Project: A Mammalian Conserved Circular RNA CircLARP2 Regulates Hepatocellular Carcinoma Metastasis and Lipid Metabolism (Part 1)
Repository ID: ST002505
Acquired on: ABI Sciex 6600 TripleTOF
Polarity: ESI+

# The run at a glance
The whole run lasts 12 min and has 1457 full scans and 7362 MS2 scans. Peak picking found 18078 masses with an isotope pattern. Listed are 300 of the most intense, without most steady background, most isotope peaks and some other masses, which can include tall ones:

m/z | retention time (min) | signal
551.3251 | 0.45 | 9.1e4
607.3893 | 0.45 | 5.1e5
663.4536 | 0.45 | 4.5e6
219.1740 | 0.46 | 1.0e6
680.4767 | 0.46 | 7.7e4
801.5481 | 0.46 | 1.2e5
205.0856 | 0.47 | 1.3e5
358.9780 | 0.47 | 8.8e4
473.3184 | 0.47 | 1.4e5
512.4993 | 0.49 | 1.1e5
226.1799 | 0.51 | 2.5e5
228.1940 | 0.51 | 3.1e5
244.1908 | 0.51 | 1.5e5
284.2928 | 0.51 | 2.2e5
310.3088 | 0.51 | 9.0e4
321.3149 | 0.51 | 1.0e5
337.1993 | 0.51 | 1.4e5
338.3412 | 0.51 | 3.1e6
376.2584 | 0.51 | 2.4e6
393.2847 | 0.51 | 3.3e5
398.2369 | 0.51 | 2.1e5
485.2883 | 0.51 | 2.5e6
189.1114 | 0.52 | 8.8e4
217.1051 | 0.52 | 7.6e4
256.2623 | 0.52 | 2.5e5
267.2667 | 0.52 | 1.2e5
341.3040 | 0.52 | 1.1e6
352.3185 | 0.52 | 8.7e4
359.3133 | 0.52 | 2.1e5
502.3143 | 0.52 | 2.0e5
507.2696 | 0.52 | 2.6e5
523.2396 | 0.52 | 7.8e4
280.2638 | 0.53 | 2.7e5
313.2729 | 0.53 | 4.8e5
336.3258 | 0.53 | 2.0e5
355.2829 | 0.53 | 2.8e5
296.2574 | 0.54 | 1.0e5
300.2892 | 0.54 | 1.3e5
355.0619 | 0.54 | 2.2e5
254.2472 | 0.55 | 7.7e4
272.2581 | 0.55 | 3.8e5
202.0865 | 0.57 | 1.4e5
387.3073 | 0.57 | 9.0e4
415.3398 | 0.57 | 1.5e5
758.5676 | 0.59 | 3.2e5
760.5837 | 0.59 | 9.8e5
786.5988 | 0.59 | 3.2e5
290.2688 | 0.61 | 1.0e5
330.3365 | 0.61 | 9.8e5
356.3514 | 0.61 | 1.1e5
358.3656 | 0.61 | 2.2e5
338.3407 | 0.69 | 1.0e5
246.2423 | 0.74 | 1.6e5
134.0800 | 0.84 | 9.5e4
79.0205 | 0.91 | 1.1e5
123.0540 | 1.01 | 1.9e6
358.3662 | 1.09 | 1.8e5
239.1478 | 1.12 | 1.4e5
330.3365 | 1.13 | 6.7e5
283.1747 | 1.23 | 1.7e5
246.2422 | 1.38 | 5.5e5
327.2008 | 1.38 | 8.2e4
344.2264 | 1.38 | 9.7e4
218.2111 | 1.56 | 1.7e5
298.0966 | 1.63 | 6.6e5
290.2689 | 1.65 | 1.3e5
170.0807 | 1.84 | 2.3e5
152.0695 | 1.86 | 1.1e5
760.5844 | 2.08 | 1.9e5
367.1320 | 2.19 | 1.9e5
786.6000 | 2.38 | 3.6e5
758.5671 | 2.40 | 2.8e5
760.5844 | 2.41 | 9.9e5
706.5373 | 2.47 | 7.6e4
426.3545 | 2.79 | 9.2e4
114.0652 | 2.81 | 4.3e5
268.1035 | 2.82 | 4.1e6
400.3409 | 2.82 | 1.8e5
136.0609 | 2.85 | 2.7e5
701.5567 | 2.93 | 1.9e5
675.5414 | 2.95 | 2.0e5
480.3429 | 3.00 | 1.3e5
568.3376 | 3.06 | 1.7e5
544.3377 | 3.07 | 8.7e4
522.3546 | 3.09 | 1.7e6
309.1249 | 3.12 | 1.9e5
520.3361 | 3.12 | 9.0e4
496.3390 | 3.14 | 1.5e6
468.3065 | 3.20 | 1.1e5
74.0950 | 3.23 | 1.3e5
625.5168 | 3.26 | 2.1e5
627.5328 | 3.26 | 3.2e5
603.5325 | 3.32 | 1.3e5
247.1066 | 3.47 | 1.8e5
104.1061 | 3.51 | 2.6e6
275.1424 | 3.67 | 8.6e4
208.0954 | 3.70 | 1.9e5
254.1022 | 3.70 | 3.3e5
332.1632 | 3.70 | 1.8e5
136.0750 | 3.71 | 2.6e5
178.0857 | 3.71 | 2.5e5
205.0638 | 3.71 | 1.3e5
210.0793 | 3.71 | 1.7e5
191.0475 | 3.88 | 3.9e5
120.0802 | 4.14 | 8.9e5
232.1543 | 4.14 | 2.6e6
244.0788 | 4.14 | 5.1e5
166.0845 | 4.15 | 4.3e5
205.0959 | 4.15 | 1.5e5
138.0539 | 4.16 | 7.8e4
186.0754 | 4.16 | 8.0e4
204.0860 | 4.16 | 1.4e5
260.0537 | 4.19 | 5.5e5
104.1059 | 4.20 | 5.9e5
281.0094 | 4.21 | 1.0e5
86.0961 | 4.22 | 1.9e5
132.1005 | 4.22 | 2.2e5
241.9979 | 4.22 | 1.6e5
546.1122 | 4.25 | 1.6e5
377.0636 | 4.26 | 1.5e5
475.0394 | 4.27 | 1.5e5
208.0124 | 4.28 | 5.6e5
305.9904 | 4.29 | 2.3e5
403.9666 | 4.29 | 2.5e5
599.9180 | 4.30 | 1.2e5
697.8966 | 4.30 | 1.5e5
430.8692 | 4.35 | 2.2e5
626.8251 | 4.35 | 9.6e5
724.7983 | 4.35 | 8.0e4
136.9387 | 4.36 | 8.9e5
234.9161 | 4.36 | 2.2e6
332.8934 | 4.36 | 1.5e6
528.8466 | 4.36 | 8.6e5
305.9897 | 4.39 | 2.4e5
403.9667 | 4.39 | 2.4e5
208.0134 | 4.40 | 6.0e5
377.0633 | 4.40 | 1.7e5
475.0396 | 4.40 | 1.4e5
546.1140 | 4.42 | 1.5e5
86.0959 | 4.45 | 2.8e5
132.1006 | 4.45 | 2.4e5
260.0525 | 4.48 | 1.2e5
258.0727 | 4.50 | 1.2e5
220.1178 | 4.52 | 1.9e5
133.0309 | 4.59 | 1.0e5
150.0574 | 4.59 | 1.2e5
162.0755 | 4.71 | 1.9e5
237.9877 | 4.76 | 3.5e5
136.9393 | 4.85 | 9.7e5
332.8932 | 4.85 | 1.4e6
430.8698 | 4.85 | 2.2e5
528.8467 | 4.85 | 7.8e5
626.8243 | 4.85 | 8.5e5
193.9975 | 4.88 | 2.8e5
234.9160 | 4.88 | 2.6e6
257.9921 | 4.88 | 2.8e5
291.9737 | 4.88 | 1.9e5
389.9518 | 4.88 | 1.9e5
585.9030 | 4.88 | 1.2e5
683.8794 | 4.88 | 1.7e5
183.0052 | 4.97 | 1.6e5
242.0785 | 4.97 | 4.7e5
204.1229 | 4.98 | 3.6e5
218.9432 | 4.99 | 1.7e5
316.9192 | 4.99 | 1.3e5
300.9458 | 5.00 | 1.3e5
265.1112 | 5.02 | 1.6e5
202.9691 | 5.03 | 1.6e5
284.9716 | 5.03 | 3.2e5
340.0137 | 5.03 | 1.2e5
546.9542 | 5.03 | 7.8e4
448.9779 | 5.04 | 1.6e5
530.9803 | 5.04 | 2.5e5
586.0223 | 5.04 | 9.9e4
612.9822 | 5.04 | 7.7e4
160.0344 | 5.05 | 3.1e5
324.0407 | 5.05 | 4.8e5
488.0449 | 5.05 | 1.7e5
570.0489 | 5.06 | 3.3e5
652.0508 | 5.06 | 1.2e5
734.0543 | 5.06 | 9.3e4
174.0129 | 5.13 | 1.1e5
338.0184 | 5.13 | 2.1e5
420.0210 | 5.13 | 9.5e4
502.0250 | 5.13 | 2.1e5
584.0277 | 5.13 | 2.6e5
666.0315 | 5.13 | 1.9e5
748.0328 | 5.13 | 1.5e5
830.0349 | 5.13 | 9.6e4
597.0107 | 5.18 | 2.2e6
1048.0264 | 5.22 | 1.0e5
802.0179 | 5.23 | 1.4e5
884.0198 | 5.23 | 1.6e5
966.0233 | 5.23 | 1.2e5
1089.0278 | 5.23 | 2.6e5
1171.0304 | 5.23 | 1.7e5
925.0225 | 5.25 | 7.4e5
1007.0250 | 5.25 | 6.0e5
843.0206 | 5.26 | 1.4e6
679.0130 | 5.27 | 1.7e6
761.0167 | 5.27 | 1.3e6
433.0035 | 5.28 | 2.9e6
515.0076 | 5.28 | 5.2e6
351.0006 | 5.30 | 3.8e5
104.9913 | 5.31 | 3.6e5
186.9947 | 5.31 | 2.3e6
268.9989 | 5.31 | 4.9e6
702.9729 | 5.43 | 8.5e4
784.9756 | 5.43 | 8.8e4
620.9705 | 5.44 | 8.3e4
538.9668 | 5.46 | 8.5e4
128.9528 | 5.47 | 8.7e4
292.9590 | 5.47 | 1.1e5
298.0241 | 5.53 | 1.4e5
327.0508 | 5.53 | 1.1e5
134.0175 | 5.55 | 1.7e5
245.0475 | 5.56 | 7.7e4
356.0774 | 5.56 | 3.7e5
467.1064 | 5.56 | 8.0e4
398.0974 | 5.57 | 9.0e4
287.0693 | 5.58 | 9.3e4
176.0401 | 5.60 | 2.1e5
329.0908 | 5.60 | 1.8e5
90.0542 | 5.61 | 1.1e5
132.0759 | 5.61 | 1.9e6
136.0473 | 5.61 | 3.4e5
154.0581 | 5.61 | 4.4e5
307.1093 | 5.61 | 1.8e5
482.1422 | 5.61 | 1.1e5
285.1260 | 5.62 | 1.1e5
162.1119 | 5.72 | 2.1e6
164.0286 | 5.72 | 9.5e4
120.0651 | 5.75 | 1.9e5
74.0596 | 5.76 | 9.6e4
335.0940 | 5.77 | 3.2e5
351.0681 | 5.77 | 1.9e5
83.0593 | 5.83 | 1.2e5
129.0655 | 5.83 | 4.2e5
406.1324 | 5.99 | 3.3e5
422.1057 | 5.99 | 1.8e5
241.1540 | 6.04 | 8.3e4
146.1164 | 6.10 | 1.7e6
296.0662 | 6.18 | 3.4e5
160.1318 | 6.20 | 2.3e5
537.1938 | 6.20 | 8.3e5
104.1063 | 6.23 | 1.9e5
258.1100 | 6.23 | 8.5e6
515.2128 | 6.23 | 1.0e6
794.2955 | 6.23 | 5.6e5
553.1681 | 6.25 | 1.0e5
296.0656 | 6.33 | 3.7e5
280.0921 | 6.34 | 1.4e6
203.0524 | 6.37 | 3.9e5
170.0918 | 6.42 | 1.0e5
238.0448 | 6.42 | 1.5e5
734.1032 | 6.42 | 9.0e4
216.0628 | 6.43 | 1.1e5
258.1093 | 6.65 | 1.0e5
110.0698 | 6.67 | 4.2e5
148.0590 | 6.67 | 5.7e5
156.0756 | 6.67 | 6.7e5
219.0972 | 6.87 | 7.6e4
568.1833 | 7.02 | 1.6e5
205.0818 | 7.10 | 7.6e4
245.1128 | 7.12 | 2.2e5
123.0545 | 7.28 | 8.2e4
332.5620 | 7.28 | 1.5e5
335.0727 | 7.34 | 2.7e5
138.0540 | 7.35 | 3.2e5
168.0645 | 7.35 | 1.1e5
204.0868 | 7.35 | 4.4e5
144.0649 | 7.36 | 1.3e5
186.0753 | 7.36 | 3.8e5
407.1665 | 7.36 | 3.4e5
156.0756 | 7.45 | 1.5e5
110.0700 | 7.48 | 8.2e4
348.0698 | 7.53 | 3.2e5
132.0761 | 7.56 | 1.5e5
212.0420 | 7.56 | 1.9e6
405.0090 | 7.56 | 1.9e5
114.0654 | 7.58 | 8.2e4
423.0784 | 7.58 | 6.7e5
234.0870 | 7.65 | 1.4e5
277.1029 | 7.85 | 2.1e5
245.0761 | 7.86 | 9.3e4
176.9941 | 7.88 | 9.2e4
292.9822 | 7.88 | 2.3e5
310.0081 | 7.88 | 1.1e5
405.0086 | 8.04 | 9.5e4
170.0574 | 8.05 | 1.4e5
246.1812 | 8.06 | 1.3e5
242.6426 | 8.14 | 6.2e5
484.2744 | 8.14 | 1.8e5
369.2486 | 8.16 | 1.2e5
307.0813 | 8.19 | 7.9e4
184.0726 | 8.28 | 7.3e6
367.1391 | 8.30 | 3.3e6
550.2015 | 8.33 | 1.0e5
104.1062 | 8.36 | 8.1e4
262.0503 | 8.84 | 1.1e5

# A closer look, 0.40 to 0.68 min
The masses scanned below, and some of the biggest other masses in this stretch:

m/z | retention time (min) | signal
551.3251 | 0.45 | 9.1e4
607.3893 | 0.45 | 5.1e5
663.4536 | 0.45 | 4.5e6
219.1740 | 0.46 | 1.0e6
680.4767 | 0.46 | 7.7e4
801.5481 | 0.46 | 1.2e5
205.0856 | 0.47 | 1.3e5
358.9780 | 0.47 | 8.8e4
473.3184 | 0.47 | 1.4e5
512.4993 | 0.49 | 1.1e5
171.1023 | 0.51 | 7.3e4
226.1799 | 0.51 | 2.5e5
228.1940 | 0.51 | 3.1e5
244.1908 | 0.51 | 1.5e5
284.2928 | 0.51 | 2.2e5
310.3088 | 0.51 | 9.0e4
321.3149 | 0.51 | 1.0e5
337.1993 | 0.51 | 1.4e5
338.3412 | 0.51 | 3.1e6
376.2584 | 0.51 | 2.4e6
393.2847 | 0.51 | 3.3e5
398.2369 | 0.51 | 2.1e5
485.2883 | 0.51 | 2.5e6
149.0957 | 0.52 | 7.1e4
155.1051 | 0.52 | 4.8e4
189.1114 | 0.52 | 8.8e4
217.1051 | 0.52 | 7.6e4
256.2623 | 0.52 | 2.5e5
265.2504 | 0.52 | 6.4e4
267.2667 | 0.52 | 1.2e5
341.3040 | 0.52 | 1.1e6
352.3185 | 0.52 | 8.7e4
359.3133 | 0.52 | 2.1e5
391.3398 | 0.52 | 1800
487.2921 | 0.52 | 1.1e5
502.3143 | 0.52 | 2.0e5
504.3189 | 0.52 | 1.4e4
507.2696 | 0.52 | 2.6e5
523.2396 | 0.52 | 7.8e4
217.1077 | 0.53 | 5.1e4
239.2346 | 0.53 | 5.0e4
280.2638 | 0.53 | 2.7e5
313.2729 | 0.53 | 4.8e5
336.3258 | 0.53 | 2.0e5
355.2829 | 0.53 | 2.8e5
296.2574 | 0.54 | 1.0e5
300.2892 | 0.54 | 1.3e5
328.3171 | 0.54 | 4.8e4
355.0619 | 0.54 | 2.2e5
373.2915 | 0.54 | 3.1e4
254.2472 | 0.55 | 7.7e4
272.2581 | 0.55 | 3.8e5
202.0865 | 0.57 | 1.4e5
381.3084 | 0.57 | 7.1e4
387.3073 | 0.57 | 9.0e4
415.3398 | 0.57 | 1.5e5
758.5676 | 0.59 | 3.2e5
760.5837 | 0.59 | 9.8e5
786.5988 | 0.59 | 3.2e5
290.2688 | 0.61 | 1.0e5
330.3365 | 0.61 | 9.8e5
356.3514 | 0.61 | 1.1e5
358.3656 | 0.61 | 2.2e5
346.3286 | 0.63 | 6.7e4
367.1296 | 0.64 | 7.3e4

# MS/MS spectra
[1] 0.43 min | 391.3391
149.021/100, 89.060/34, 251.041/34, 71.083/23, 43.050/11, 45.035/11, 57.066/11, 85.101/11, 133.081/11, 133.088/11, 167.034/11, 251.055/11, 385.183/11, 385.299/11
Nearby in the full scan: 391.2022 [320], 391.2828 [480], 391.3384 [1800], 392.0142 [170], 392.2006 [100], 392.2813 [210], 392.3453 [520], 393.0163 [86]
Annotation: Fragments with one fitting formula: 89.060 C4H9O2+, 85.101 C6H13+. Possible markers: 89.060 (polyethylene glycol unit). No confident formula. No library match.

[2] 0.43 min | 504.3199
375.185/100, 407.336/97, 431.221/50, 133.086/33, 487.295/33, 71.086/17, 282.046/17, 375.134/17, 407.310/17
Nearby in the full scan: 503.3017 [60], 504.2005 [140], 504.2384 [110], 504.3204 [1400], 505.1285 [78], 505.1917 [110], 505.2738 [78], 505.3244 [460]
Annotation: Ion formula probably C29H47NO4P+. Another ion of the same compound would help confirm this.

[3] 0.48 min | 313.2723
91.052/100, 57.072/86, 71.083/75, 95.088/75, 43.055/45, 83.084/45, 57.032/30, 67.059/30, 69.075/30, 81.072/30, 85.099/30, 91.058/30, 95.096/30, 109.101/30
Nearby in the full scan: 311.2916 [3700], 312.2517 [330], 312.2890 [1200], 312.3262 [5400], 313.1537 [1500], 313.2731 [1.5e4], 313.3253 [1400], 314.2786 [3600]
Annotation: Ion formula probably C19H37O3+. Some main peaks are unassigned, so the spectrum may be mixed.

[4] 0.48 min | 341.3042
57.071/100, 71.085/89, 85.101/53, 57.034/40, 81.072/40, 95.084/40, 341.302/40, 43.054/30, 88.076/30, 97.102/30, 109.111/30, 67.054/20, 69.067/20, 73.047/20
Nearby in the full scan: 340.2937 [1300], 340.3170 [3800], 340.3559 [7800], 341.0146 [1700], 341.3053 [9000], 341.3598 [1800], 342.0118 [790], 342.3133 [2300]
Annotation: Fragments with one fitting formula: 97.102 C7H13+, 88.076 C4H10NO+, 85.101 C6H13+, 71.085 C5H11+, 57.071 C4H9+, 57.034 C3H5O+, 43.054 C3H7+. No confident formula. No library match.

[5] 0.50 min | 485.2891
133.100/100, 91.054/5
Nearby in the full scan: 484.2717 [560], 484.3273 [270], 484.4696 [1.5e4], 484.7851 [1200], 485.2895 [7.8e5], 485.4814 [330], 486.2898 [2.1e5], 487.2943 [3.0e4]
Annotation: Likely CCCc1ccc(C2OC(C(O)CO)C3OC(c4ccc(CCC)cc4)OC(CCC)C3O2)cc1 (C29H40O6, [M+H]+). Estimated probability 0.85. Class: Benzene and substituted derivatives.
Fragment ions: 91.054 C7H7+ benzyl/tropylium | 133.100 C10H13+
Structure candidates for C29H40O6 [M+H]+, most likely first: CCCc1ccc(C2OC(C(O)CO)C3OC(c4ccc(CCC)cc4)OC(CCC)C3O2)cc1, p=85% | other, p=15%

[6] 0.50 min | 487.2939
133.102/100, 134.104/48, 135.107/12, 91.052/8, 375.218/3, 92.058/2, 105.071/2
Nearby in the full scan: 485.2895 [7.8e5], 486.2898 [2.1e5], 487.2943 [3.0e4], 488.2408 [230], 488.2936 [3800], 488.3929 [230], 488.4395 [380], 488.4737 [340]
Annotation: Ion C29H44O4P+, likely [M+H]+ of C29H43O4P; structure open. A better scan would help confirm this. Estimated probability 0.87.
Fragment ions: 133.102 C10H13+
Structure candidates for C29H43O4P [M+H]+, most likely first: CC(C)(C)c1cc2c(c(C(C)(C)C)c1)OP(=O)(O)Oc1c(cc(C(C)(C)C)cc1C(C)(C)C)C2, p=43% | CC(C)(C)c1ccc2c(C(C)(C)C)c1Cc1c(C(C)(C)C)ccc(c1C(C)(C)C)OP(=O)(O)O2, p=3% | COP1(=O)Oc2c(cc(C(C)(C)C)cc2C(C)(C)C)-c2cc(C(C)(C)C)cc(C(C)(C)C)c2O1, p=3% | CC(C)(C)c1cc2c(c(C(C)(C)C)c1)Cc1c(cc(C(C)(C)C)cc1C(C)(C)C)OP(=O)(O)O2, p=3% | other, p=48%

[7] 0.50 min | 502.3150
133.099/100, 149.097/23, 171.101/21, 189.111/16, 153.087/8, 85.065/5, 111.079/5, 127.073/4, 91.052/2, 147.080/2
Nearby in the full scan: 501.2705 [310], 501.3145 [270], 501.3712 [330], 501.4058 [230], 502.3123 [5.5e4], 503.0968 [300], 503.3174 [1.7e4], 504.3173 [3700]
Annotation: Comes out with scan 5, and together they fit one molecule, C29H40O6, as [M+H]+ there and [M+NH4]+ here. Likely CCCc1ccc(C2OC(C(O)CO)C3OC(c4ccc(CCC)cc4)OC(CCC)C3O2)cc1 (C29H40O6, [M+NH4]+). Some main peaks are unassigned, so the spectrum may be mixed.

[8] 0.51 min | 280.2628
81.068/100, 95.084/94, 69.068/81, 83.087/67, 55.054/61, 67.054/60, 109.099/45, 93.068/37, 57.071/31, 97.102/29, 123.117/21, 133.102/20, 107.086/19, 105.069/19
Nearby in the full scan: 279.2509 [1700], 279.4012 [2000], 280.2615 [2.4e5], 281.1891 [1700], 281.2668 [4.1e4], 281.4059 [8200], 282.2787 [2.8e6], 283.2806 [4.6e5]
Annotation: A weak lead: FA 18:2 amide, C18H33NO, [M+H]+. Estimated probability 0.66.
Fragment ions: 55.054 C4H7+ | 57.071 C4H9+ | 67.054 C5H7+ | 69.068 C5H9+ | 81.068 C6H9+ | 97.102 C7H13+ | 105.069 C8H9+ | 107.086 C8H11+ | 123.117 C9H15+ | 133.102 C10H13+

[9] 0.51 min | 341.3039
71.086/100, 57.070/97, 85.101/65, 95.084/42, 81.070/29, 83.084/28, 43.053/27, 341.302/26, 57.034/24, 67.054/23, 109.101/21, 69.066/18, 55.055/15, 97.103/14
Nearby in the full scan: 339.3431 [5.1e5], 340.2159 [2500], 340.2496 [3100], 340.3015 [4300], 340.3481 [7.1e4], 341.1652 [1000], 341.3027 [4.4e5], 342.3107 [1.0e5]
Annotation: A weak lead: MG 18:0, C21H42O4, [M+H-H2O]+. Estimated probability 0.54.
Fragment ions: 43.053 C3H7+ | 55.055 C4H7+ | 57.034 C3H5O+ | 57.070 C4H9+ | 67.054 C5H7+ | 71.086 C5H11+ | 81.070 C6H9+ | 85.101 C6H13+ | 109.101 C8H13+ | 341.302 precursor

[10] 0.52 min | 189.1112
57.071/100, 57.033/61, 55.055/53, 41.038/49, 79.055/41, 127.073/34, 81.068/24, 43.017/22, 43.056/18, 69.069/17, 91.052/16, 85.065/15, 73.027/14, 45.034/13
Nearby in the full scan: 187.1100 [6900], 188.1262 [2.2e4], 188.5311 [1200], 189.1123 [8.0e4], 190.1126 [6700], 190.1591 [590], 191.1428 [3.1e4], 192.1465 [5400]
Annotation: Ion formula C9H17O4+; adduct and structure open. May be an in-source fragment. Estimated probability 1.00.
Fragment ions: 41.038 C3H5+ | 43.017 C2H3O+ | 45.034 C2H5O+ | 55.055 C4H7+ | 57.033 C3H5O+ | 57.071 C4H9+ | 69.069 C5H9+ | 73.027 C3H5O2+ | 79.055 C6H7+ | 85.065 C5H9O+

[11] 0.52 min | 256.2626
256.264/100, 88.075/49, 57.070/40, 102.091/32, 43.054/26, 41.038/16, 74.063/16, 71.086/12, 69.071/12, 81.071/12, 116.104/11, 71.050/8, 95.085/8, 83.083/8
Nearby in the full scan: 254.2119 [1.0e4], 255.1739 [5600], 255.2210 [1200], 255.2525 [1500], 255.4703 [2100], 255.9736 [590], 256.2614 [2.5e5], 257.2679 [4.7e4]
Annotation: [M+H]+ of C16H33NO; a weak lead is Palmitamide, CCCCCCCCCCCCCCCC(N)=O or something close to it. Estimated probability 0.62.
Fragment ions: 41.038 C3H5+ | 43.054 C3H7+ | 57.070 C4H9+ | 69.071 C5H9+ | 71.050 C4H7O+ | 71.086 C5H11+ | 81.071 C6H9+ | 88.075 C4H10NO+ | 95.085 C7H11+ | 102.091 C5H12NO+ | 256.264 precursor
Structure candidates for C16H33NO [M+H]+, most likely first: Palmitamide, CCCCCCCCCCCCCCCC(N)=O, p=23% | other, p=77%

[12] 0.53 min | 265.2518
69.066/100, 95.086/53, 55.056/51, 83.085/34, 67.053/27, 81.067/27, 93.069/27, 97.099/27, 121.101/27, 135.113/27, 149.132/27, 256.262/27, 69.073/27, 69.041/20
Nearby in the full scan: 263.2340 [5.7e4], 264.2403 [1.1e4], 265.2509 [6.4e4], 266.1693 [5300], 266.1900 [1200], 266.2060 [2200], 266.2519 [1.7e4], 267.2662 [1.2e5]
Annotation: Ion formula C18H33O+; adduct and structure open. A better scan would help confirm this.

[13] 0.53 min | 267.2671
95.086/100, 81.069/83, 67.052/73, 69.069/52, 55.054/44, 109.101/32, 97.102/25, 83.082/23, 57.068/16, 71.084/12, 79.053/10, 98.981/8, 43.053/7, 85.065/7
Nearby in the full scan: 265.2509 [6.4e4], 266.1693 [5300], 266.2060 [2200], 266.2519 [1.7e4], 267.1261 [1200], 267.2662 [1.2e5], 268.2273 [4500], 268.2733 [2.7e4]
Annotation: A weak lead: FOH 18:2, C18H34O, [M+H]+. Estimated probability 0.52.
Fragment ions: 43.053 C3H7+ | 55.054 C4H7+ | 57.068 C4H9+ | 69.069 C5H9+ | 71.084 C5H11+ | 79.053 C6H7+ | 81.069 C6H9+ | 85.065 C5H9O+ | 95.086 C7H11+ | 97.102 C7H13+ | 109.101 C8H13+

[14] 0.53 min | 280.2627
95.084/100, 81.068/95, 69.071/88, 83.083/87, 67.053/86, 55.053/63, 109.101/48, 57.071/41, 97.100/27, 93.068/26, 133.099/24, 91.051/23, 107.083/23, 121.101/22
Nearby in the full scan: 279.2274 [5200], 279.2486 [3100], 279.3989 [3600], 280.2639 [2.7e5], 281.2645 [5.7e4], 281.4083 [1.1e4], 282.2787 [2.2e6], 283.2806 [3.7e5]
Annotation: Ion formula C18H34NO+; adduct and structure open. Some main peaks are unassigned, so the spectrum may be mixed.

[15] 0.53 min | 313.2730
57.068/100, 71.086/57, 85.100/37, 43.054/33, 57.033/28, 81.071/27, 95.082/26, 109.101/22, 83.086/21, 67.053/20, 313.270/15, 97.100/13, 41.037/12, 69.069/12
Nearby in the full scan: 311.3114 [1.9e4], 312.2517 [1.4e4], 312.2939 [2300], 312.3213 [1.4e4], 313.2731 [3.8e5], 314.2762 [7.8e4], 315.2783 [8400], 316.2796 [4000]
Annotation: Probably MG 16:0, C19H38O4, as [M+H-H2O]+. Estimated probability 0.83.
Fragment ions: 41.037 C3H5+ | 43.054 C3H7+ | 57.033 C3H5O+ | 57.068 C4H9+ | 67.053 C5H7+ | 69.069 C5H9+ | 71.086 C5H11+ | 81.071 C6H9+ | 83.086 C6H11+ | 85.100 C6H13+ | 97.100 C7H13+ | 109.101 C8H13+ | 313.270 precursor

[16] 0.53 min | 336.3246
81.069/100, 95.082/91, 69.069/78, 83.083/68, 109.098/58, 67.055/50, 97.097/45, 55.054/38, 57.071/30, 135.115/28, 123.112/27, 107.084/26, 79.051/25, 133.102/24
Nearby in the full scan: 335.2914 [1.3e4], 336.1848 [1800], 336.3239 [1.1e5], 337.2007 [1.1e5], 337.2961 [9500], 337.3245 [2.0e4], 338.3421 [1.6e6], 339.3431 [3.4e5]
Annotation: Ion formula C22H42NO+; adduct and structure open. A better scan would help confirm this.

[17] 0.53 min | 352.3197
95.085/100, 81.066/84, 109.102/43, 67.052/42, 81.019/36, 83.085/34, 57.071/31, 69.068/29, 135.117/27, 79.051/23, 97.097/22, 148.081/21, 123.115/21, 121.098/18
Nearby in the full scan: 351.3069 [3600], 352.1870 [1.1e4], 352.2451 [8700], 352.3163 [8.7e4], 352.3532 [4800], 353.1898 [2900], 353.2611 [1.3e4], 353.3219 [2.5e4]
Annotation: A weak lead: FA 22:3, C22H38O2, [M+NH4]+. Estimated probability 0.57.
Fragment ions: 57.071 C4H9+ | 69.068 C5H9+ | 83.085 C6H11+ | 95.085 C7H11+ | 109.102 C8H13+ | 123.115 C9H15+ | 135.117 C10H15+

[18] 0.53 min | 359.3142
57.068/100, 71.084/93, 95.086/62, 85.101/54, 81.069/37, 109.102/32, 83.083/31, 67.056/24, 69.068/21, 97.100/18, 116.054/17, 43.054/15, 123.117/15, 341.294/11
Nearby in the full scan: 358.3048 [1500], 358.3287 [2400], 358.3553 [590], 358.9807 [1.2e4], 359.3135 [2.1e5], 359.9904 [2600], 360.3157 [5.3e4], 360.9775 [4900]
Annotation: Comes out with scan 9, and the two masses fit one molecule, C21H42O4, as [M+H-H2O]+ there and [M+H]+ here. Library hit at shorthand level: MG 18:0 | C21H42O4 | [M+H]+. Compound class: monoacylglycerol.
Fragment ions: 57.068 C4H9+ | 67.056 C5H7+ | 69.068 C5H9+ | 71.084 C5H11+ | 81.069 C6H9+ | 85.101 C6H13+ | 95.086 C7H11+ | 97.100 C7H13+ | 109.102 C8H13+ | 123.117 C9H15+

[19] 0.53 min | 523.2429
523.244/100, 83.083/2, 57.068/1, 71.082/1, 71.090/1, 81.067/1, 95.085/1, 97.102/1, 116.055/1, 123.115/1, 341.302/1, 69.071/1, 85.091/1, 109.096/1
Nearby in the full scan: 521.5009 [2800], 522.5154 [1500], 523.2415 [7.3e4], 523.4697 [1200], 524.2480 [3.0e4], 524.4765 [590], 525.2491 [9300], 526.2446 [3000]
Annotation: Ion formula C29H40KO6+; adduct and structure open. Another ion of the same compound would help confirm this.

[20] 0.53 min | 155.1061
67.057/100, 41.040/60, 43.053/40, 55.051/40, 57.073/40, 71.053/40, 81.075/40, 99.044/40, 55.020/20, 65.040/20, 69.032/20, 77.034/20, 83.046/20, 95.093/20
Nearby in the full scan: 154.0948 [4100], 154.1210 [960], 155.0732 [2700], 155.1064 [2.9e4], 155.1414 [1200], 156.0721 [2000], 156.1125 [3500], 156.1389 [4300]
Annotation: Ion formula probably C9H15O2+. Some main peaks are unassigned, so the spectrum may be mixed.

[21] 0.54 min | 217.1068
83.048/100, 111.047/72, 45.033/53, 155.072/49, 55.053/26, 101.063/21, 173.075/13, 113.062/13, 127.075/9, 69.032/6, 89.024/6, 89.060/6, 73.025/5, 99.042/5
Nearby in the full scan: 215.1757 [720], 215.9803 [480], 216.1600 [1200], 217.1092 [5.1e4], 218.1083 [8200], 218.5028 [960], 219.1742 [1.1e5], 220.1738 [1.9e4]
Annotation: Likely Lactone G (AA-DEG), O=C1CCCCC(=O)OCCOCCO1 or a close isomer (C10H16O5, [M+H]+). Estimated probability 0.77.
Fragment ions: 45.033 C2H5O+ | 55.053 C4H7+ | 69.032 C4H5O+ | 83.048 C5H7O+ | 89.024 C3H5O3+ | 89.060 C4H9O2+ | 127.075 C7H11O2+ loss of C3H6O3 | 155.072 C8H11O3+ loss of C2H6O2
Structure candidates, most likely first: Lactone G (AA-DEG), O=C1CCCCC(=O)OCCOCCO1 as [M+H]+, p=32% | bis(2-hydroxyethyl) hexanedioate, O=C(CCCCC(=O)OCCO)OCCO as [M+H-H2O]+, p=4% | other, p=64%

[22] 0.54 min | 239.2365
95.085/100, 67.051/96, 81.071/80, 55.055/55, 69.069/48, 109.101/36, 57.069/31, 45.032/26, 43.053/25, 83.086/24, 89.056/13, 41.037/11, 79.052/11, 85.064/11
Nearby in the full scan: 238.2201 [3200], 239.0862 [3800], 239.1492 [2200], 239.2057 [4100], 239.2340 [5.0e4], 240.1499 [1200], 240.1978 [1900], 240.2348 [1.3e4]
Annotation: Ion formula C16H31O+; adduct and structure open. Estimated probability 1.00. Class: Fatty Acyls.
Fragment ions: 41.037 C3H5+ | 43.053 C3H7+ | 45.032 C2H5O+ | 55.055 C4H7+ | 57.069 C4H9+ | 69.069 C5H9+ | 81.071 C6H9+ | 83.086 C6H11+ | 85.064 C5H9O+ | 95.085 C7H11+ | 109.101 C8H13+

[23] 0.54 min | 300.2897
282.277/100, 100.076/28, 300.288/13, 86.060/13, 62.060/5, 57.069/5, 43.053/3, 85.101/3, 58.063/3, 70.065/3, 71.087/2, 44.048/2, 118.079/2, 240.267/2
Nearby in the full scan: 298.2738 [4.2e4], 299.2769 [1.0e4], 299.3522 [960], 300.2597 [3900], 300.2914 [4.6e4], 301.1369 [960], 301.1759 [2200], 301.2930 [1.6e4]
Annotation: A weak lead: SPB 18:1;O2, C18H37NO2, [M+H]+. Estimated probability 0.57.
Fragment ions: 57.069 C4H9+ | 62.060 C2H8NO+ | 86.060 C4H8NO+ | 100.076 C5H10NO+ | 282.277 C18H36NO+ loss of H2O | 300.288 precursor

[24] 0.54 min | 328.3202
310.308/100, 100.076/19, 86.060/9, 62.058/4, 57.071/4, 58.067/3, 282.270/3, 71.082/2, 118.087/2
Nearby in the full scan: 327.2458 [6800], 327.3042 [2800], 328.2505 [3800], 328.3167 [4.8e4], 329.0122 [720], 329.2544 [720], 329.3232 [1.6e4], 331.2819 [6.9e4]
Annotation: Ion C20H42NO2+, likely [M+H]+ of C20H41NO2; structure open. Estimated probability 0.85.
Fragment ions: 86.060 C4H8NO+ | 100.076 C5H10NO+ | 310.308 C20H40NO+ loss of H2O

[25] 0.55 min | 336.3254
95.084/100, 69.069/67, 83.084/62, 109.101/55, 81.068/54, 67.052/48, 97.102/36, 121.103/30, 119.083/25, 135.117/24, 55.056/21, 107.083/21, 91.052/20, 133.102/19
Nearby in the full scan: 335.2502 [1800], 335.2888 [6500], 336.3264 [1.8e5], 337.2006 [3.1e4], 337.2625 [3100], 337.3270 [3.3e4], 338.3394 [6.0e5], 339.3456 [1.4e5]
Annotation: Ion formula C22H42NO+; adduct and structure open. Another ion of the same compound would help confirm this. Some main peaks are unassigned, so the spectrum may be mixed.

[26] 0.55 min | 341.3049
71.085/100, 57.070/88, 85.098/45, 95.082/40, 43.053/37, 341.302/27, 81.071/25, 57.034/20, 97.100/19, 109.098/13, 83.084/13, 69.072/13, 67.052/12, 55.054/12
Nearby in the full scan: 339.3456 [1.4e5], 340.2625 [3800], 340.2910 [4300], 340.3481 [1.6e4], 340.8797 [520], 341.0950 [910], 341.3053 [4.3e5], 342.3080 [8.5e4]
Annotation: Elutes with scan 18, and the two masses fit one molecule, C21H42O4, as [M+H]+ there and [M+H-H2O]+ here. A weak lead: MG 18:0, C21H42O4, [M+H-H2O]+. Estimated probability 0.53.
Fragment ions: 43.053 C3H7+ | 55.054 C4H7+ | 57.034 C3H5O+ | 57.070 C4H9+ | 71.085 C5H11+ | 81.071 C6H9+ | 97.100 C7H13+ | 341.302 precursor

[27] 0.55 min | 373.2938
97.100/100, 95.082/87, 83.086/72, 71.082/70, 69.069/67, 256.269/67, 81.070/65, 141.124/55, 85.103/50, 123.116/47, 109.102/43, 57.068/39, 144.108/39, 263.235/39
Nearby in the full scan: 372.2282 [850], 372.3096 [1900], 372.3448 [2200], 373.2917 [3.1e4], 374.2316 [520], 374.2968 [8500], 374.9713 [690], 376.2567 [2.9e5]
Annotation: A weak lead: MG 18:1;O, C21H40O5, [M+H]+. Some main peaks are unassigned, so the spectrum may be mixed.

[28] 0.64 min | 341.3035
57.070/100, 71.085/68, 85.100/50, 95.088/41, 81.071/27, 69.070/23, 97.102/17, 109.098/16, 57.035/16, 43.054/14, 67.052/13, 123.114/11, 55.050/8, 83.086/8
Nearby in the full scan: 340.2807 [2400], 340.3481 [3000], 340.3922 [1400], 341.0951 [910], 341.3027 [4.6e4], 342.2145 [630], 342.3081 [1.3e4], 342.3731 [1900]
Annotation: Comes out with scan 18, and the two masses fit one molecule, C21H42O4, as [M+H]+ there and [M+H-H2O]+ here. A weak lead: MG 18:0, C21H42O4, [M+H-H2O]+. Estimated probability 0.53.
Fragment ions: 43.054 C3H7+ | 57.035 C3H5O+ | 57.070 C4H9+ | 69.070 C5H9+ | 71.085 C5H11+ | 81.071 C6H9+ | 83.086 C6H11+ | 85.100 C6H13+ | 97.102 C7H13+

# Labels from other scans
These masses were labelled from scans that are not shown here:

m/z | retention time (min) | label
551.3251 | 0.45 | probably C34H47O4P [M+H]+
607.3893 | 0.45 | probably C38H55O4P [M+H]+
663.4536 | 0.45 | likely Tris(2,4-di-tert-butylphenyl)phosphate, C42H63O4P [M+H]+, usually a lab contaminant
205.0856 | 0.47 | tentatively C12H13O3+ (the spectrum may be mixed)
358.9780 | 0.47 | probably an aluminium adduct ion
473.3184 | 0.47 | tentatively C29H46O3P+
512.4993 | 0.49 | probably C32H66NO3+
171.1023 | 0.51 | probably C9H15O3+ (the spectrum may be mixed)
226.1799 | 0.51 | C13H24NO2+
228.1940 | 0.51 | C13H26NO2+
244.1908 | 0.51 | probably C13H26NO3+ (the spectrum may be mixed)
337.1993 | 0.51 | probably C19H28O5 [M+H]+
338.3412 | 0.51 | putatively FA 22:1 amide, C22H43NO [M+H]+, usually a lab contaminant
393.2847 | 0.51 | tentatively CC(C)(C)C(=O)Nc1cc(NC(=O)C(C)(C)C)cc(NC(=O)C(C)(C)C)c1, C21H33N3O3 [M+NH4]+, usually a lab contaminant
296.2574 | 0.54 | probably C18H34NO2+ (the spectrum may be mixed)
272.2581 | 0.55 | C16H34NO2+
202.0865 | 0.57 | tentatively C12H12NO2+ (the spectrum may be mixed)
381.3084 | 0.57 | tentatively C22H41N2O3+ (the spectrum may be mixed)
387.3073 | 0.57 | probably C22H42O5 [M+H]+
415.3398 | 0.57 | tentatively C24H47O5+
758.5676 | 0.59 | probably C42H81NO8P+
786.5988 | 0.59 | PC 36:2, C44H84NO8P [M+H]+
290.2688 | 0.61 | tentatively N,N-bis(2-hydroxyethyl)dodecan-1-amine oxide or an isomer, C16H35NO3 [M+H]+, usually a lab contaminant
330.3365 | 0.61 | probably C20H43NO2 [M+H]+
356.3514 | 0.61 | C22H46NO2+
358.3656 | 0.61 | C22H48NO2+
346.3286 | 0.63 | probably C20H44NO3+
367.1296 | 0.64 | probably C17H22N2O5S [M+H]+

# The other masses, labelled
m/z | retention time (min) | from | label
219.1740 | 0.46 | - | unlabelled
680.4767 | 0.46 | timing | probably [M+NH4]+ of the molecule that gives 663.4536 (likely Tris(2,4-di-tert-butylphenyl)phosphate), usually a lab contaminant
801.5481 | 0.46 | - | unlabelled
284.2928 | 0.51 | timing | probably [M+NH4]+ of the molecule that gives 267.2667 (tentatively FOH 18:2)
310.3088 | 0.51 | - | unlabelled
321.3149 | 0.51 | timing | probably [M+H-NH3]+ of the molecule that gives 338.3412 (putatively FA 22:1 amide), usually a lab contaminant
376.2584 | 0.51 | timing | probably [M+H]+ of the molecule that gives 393.2847 (C21H33N3O3), usually a lab contaminant
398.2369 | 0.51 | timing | probably [M+Na]+ of the molecule that gives 393.2847 (C21H33N3O3), usually a lab contaminant
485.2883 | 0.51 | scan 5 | likely CCCc1ccc(C2OC(C(O)CO)C3OC(c4ccc(CCC)cc4)OC(CCC)C3O2)cc1, C29H40O6 [M+H]+
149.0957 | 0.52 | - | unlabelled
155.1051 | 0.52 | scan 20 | tentatively C9H15O2+ (the spectrum may be mixed)
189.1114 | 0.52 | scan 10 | C9H17O4+
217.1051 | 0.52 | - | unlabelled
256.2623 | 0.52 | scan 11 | tentatively Palmitamide or an isomer, C16H33NO [M+H]+, usually a lab contaminant
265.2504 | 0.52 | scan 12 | probably C18H33O+
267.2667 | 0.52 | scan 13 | tentatively FOH 18:2, C18H34O [M+H]+
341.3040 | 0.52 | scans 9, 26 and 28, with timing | probably [M+H-H2O]+ of the molecule that gives 359.3133 (putatively MG 18:0)
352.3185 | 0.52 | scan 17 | tentatively FA 22:3, C22H38O2 [M+NH4]+
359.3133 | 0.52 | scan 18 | putatively MG 18:0, C21H42O4 [M+H]+
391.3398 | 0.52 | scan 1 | unlabelled
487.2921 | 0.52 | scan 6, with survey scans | probably an isotope peak of 485.2883, and not the ion that its scan alone suggests
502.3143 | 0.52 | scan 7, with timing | probably [M+NH4]+ of the molecule that gives 485.2883 (C29H40O6)
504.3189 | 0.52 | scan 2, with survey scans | probably an isotope peak of 502.3143, and not the ion that its scan alone suggests
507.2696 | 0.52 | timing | probably [M+Na]+ of the molecule that gives 485.2883 (C29H40O6)
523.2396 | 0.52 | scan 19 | probably C29H40KO6+
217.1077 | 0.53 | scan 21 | likely Lactone G (AA-DEG) or an isomer, C10H16O5 [M+H]+, usually a lab contaminant
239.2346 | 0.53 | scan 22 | C16H31O+
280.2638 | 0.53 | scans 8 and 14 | tentatively FA 18:2 amide, C18H33NO [M+H]+
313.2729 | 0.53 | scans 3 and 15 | likely MG 16:0, C19H38O4 [M+H-H2O]+
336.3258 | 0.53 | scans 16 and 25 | probably C22H42NO+
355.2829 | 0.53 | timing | probably [M+H-H2O]+ of the molecule that gives 373.2915 (tentatively MG 18:1;O)
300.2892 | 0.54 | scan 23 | tentatively SPB 18:1;O2, C18H37NO2 [M+H]+
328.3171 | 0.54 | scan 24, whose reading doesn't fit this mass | unlabelled
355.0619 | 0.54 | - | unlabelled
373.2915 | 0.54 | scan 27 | tentatively MG 18:1;O, C21H40O5 [M+H]+ (the spectrum may be mixed)
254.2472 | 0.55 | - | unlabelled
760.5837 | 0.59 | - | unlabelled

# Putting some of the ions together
- At 0.45 min, 2 masses probably come from one molecule, likely Tris(2,4-di-tert-butylphenyl)phosphate (C42H63O4P), usually a lab contaminant: 663.4536 [M+H]+ and 680.4767 [M+NH4]+.
- At 0.51 min, 3 masses probably come from one molecule, likely CCCc1ccc(C2OC(C(O)CO)C3OC(c4ccc(CCC)cc4)OC(CCC)C3O2)cc1 (C29H40O6): 485.2883 [M+H]+, 507.2696 [M+Na]+ and 502.3143 [M+NH4]+.
- At 0.51 min, 2 masses probably come from one molecule, putatively FA 22:1 amide (C22H43NO), usually a lab contaminant: 338.3412 [M+H]+ and 321.3149 [M+H-NH3]+.
- At 0.51 min, 3 masses probably come from one molecule, tentatively CC(C)(C)C(=O)Nc1cc(NC(=O)C(C)(C)C)cc(NC(=O)C(C)(C)C)c1 (C21H33N3O3), usually a lab contaminant: 393.2847 [M+NH4]+, 376.2584 [M+H]+ and 398.2369 [M+Na]+.
- At 0.52 min, 2 masses probably come from one molecule, putatively MG 18:0 (C21H42O4): 359.3133 [M+H]+ and 341.3040 [M+H-H2O]+.
- At 0.52 min, 2 masses probably come from one molecule, tentatively FOH 18:2 (C18H34O): 267.2667 [M+H]+ and 284.2928 [M+NH4]+.
- At 0.54 min, 2 masses probably come from one molecule, tentatively MG 18:1;O (C21H40O5): 373.2915 [M+H]+ and 355.2829 [M+H-H2O]+.